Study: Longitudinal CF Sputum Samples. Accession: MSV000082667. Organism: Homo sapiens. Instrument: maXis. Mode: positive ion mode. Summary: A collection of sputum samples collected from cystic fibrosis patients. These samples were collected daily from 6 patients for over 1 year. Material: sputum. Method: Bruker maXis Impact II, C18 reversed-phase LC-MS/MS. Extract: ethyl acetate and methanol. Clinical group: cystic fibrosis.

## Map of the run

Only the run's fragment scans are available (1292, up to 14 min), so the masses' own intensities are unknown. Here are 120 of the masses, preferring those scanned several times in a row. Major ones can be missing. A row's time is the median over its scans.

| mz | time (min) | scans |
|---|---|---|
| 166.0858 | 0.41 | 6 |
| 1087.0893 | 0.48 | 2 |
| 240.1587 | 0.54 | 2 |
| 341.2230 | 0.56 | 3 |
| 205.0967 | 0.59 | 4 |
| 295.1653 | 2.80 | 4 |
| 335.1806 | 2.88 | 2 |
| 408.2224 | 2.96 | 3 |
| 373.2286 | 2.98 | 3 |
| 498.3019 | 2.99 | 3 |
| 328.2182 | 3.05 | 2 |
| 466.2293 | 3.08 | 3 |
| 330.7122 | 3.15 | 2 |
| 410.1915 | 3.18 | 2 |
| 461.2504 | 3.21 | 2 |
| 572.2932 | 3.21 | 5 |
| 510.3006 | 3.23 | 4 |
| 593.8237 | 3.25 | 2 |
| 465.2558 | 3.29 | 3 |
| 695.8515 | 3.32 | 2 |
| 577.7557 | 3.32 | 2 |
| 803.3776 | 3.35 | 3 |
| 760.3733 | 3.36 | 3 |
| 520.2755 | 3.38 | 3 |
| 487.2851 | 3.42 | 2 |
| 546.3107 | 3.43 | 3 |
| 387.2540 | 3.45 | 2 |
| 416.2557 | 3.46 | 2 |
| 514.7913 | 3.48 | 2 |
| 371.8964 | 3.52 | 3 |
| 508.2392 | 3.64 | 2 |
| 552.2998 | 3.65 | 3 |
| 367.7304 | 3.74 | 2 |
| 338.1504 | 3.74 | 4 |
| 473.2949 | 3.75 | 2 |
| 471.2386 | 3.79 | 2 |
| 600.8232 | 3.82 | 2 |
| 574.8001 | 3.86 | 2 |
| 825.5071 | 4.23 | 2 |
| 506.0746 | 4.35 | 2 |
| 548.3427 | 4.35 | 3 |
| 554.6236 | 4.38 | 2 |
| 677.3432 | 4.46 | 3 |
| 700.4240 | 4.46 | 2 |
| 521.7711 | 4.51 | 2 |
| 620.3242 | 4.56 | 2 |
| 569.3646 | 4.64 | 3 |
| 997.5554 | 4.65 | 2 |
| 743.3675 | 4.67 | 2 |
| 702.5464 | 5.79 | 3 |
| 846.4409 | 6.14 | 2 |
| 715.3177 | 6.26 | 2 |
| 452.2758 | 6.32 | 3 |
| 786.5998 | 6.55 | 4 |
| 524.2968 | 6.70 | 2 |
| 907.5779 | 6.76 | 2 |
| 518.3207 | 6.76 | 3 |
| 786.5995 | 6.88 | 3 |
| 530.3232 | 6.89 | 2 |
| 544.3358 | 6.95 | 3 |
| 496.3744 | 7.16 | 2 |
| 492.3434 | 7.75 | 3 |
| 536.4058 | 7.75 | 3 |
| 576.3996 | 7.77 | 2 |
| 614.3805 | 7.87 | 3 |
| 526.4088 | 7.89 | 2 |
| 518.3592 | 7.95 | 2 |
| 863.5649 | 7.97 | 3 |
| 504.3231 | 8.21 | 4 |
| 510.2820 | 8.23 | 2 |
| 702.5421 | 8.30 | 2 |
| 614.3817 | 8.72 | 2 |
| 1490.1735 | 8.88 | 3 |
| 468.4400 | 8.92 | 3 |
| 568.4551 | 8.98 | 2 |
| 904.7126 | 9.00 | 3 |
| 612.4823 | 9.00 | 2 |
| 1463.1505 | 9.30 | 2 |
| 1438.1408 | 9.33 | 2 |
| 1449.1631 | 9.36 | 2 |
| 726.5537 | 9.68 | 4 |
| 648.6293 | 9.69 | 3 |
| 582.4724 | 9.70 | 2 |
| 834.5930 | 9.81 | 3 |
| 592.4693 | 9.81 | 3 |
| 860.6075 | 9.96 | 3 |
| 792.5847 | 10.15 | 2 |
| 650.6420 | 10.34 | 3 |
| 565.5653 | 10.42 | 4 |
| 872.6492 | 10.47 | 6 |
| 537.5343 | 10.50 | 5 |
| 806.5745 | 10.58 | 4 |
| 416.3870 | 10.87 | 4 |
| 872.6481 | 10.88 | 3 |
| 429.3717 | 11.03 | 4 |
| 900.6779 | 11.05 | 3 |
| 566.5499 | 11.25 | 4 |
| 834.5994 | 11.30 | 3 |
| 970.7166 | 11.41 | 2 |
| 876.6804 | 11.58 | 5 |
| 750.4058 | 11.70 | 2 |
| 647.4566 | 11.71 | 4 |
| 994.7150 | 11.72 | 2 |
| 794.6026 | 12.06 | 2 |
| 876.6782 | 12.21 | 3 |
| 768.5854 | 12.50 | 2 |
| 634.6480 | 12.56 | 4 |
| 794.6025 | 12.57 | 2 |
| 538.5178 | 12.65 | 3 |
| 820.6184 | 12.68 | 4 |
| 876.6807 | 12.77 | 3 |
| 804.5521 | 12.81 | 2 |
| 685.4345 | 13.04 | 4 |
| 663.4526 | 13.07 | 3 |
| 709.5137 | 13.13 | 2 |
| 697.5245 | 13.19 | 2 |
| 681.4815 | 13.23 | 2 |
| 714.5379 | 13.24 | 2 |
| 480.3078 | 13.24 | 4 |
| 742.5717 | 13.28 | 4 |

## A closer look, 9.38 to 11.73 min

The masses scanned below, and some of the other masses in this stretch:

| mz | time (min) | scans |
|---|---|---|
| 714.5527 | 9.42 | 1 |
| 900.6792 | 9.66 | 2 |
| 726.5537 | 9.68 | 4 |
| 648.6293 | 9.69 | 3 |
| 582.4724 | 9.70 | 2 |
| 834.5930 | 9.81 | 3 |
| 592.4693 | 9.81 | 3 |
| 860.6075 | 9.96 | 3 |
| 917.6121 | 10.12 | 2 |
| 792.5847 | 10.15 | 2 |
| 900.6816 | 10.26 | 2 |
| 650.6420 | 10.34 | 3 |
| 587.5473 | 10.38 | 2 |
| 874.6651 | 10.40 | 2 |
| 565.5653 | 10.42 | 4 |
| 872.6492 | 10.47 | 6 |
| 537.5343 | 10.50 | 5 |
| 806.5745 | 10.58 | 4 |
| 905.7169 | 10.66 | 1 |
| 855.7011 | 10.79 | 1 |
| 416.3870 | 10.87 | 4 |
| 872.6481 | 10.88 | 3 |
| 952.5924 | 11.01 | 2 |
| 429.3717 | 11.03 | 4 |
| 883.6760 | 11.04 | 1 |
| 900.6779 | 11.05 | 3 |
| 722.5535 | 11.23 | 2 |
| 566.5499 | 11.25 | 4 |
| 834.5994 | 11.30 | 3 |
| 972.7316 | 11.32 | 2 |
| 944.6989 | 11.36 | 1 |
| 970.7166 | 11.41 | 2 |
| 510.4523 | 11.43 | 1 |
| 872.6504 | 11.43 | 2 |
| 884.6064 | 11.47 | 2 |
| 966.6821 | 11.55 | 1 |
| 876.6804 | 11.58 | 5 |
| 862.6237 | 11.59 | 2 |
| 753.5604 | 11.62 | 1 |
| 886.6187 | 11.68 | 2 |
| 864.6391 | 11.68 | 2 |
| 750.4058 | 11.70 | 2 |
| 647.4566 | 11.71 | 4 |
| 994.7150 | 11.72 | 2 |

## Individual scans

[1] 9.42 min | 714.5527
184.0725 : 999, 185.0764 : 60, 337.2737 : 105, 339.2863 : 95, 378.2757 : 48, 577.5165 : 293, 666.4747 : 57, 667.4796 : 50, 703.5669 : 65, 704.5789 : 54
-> Tentative composition C39H77N3O6P+. Another ion of the same compound would help confirm this.
Assigned peaks:
  378.2757 = C19H41NO4P+
  337.2737 = C21H37O3+

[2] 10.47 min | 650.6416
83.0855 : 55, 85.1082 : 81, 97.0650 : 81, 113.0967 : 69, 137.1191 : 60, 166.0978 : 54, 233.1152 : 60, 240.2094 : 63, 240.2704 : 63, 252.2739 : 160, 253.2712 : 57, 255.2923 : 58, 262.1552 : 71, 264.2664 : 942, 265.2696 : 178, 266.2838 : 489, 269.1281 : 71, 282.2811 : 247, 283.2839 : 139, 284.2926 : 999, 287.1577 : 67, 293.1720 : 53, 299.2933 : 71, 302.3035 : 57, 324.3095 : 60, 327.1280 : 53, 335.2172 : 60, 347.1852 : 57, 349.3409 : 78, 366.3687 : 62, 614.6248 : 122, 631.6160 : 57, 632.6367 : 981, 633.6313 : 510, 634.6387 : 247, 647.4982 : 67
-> Composition C42H84NO3+; not identified further.

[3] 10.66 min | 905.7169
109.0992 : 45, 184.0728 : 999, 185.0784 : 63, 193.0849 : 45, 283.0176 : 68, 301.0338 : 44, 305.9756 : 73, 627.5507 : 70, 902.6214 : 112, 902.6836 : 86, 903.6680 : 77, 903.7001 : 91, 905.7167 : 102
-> A weak lead: PC O-46:6, C54H98NO7P, [M+H]+. The selected precursor is its M+1 isotope peak.

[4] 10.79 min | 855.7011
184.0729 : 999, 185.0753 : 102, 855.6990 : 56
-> Likely the lipid PC O-42:3 (C50H96NO7P, [M+H]+). The selected precursor is its M+1 isotope peak.

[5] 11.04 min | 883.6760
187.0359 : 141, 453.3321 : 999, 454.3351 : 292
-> Tentative composition C56H92NaO6+. Another ion of the same compound would help confirm this.
Assigned peaks:
  453.3321 = C28H46NaO3+
  187.0359 = C9H8NaO3+

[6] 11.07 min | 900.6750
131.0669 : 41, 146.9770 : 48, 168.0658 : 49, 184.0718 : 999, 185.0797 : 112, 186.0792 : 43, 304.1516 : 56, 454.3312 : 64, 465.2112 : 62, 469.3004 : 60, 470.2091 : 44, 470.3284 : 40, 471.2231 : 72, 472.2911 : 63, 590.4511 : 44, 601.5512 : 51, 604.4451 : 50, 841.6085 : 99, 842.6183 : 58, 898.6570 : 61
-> Tentative composition C52H96NNaO7P+. Another ion of the same compound would help confirm this.
Assigned peaks:
  454.3312 = C29H44NO3+
  185.0797 = C9H13O4+
  168.0658 = C8H10NO3+

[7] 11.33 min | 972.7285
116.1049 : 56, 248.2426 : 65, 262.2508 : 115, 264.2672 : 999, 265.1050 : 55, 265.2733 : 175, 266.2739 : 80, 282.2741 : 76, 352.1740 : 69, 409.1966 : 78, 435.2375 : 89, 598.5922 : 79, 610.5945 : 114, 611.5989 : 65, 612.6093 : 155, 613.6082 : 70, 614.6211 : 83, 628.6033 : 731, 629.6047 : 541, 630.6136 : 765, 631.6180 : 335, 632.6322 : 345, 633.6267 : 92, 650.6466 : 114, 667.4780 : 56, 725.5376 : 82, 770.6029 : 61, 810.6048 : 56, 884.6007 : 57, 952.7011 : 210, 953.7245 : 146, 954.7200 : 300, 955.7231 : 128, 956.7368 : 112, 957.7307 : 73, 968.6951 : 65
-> Ion C54H102NO13+, likely [M+H]+ of C54H101NO13; structure open.

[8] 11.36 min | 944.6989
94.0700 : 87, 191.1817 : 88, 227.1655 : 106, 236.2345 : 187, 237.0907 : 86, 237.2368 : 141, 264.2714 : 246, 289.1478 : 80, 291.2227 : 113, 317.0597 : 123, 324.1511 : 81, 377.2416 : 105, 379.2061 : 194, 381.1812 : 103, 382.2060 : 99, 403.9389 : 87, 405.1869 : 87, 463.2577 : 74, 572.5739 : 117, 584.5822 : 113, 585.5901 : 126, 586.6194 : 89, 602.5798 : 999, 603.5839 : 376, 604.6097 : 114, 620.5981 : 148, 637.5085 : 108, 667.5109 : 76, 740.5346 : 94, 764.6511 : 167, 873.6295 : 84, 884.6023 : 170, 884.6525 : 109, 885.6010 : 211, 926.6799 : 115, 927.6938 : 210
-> Tentative composition C52H98NO13+.

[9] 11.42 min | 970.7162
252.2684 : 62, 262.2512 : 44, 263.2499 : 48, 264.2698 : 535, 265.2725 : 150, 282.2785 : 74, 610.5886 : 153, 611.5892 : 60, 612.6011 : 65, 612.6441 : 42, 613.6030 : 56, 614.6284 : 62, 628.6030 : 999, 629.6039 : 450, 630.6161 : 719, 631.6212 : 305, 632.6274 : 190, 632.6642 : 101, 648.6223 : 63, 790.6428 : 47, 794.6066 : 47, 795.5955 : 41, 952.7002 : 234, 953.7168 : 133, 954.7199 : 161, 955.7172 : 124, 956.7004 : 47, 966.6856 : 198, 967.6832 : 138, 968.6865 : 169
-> Composition C54H100NO13+; not identified further.

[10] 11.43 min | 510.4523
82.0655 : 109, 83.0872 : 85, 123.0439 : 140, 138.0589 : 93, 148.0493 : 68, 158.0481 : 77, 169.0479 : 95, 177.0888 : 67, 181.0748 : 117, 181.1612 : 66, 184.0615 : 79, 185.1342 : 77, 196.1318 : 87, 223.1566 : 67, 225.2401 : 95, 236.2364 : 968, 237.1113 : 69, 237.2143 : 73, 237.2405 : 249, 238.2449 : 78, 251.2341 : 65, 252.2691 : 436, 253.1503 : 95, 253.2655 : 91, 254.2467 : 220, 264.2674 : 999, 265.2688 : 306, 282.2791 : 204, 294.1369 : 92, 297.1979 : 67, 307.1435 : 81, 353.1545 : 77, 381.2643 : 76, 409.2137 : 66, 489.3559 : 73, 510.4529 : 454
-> Tentative composition C31H60NO4+. This scan alone may not settle the call.
Assigned peaks:
  510.4529 = C31H60NO4+ (precursor)
  282.2791 = C18H36NO+
  264.2674 = C18H34N+
  254.2467 = C16H32NO+
  236.2364 = C16H30N+
  196.1318 = C11H18NO2+
  123.0439 = C7H7O2+
  82.0655 = C5H8N+

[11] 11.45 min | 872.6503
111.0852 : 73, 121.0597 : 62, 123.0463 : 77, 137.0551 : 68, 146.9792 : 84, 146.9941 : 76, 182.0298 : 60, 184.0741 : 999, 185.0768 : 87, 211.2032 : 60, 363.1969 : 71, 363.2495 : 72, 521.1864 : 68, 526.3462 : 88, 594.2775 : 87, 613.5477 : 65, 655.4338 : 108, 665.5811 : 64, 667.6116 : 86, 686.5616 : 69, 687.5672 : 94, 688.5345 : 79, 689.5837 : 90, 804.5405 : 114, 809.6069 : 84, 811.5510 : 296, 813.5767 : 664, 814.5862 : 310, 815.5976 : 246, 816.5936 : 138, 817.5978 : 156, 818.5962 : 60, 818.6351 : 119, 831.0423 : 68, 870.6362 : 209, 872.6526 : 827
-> Tentative composition C50H92NNaO7P+. Another ion of the same compound would help confirm this.
Assigned peaks:
  872.6526 = C50H92NNaO7P+ (precursor)
  818.6351 = C47H90NNaO6P+ loss of C3H2O
  813.5767 = C47H83NaO7P+ loss of C3H9N
  686.5616 = C43H77NO3P+
  363.2495 = C20H36NaO4+

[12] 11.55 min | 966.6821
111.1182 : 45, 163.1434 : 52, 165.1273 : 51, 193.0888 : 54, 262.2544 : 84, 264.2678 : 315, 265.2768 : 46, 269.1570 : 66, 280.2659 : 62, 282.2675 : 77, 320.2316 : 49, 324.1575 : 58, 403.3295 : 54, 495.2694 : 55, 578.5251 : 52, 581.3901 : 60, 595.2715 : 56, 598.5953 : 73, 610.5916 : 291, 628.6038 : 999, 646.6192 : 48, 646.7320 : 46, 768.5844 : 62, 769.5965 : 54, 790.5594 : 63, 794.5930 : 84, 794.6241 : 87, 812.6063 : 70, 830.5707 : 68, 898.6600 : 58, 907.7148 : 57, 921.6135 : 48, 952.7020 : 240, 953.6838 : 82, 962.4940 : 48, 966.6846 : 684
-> Tentative composition C54H96NO13+. This scan alone may not settle the call.

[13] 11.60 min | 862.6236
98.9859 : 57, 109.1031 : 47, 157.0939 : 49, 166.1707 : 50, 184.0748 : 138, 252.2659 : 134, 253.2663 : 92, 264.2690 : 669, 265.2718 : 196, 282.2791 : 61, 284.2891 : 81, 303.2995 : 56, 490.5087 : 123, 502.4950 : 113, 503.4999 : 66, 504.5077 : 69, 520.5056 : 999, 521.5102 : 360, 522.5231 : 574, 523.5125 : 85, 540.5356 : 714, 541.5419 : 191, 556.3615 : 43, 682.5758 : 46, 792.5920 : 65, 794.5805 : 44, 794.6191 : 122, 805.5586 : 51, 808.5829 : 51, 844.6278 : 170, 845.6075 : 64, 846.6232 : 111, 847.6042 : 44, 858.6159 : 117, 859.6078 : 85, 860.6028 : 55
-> Ion C46H88NO13+, likely [M+H]+ of C46H87NO13; structure open.

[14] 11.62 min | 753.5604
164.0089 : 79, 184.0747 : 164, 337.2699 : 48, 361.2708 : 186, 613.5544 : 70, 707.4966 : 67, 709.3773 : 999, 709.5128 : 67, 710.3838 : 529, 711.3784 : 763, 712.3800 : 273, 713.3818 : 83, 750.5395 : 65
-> Tentative composition C43H79NO7P+. The selected precursor is its M+1 isotope peak.

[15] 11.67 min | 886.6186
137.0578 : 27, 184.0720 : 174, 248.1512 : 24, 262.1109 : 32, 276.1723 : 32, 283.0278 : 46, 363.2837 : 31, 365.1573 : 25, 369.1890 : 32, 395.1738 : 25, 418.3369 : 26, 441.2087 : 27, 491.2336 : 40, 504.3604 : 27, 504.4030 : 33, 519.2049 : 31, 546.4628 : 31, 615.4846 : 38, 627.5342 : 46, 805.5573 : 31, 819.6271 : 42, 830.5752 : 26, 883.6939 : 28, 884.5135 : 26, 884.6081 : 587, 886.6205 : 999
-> Composition C46H89NNaO13+; not identified further. Another ion of the same compound would help confirm this.

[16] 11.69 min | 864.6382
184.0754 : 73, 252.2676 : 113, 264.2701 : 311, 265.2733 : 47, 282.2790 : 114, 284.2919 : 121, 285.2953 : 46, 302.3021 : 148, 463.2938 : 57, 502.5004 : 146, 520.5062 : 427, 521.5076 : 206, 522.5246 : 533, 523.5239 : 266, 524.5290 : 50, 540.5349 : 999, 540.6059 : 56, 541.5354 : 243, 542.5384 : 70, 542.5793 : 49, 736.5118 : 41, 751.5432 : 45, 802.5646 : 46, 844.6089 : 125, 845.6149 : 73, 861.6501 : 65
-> Ion C46H90NO13+, likely [M+H]+ of C46H89NO13; structure open.

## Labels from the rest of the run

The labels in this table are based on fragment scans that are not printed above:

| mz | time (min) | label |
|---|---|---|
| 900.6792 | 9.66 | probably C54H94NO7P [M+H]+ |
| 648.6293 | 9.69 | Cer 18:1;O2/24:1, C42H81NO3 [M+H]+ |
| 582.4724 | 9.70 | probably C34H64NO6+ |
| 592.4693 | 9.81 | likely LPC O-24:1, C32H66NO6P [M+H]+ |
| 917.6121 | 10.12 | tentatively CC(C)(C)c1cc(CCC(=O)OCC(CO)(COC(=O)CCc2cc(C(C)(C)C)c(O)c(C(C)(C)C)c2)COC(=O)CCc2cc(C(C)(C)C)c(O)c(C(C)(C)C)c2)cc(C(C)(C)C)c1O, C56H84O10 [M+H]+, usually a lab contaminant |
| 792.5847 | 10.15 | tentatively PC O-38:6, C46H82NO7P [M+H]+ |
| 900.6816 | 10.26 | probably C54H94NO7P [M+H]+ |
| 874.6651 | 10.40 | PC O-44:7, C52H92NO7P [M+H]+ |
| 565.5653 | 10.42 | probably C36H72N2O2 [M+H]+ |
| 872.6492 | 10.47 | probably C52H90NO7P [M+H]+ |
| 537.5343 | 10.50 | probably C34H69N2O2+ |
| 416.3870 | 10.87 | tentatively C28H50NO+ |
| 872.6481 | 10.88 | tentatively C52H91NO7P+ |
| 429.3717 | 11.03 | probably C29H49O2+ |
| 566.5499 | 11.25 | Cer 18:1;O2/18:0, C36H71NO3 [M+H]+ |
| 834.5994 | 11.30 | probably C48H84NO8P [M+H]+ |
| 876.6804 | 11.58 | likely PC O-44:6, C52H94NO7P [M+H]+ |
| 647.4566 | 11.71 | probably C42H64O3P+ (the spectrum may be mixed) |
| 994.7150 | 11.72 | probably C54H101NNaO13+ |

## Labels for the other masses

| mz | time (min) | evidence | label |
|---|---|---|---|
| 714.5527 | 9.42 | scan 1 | tentatively C39H77N3O6P+ |
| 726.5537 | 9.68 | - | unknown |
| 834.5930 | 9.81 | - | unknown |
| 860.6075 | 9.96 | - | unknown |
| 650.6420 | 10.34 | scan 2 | probably C42H84NO3+ |
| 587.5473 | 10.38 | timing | probably [M+Na]+ of the molecule that gives 565.5653 (C36H72N2O2) |
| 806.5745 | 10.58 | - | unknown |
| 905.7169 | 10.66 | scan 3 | perhaps an isotope peak of C54H99NO7P+ |
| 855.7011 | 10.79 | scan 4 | perhaps an isotope peak of C50H97NO7P+ |
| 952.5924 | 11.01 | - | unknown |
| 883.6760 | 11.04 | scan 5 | tentatively C56H92NaO6+ |
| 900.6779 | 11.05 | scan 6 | tentatively C52H96NNaO7P+ |
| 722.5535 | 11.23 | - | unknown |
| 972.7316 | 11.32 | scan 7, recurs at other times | probably C54H101NO13 [M+H]+ (perhaps background, or a peak's tail) |
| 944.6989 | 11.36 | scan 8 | tentatively C52H98NO13+ |
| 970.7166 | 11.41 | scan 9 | probably C54H100NO13+ |
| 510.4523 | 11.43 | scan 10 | tentatively C31H60NO4+ |
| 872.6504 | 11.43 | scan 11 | tentatively C50H92NNaO7P+ |
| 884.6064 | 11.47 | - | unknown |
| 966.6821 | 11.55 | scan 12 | tentatively C54H96NO13+ |
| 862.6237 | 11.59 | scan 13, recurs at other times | probably C46H87NO13 [M+H]+ (perhaps background, or a peak's tail) |
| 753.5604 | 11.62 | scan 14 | perhaps an isotope peak of C43H79NO7P+ |
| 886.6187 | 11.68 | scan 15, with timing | probably [M+Na]+ of the molecule that gives 864.6391 (C46H89NO13) |
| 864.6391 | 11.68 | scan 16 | probably C46H89NO13 [M+H]+ |
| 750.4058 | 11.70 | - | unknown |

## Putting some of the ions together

- At 10.42 min, 2 masses probably come from one molecule, C36H72N2O2: 565.5653 [M+H]+ and 587.5473 [M+Na]+.
- At 11.68 min, 2 masses probably come from one molecule, C46H89NO13: 864.6391 [M+H]+ and 886.6187 [M+Na]+.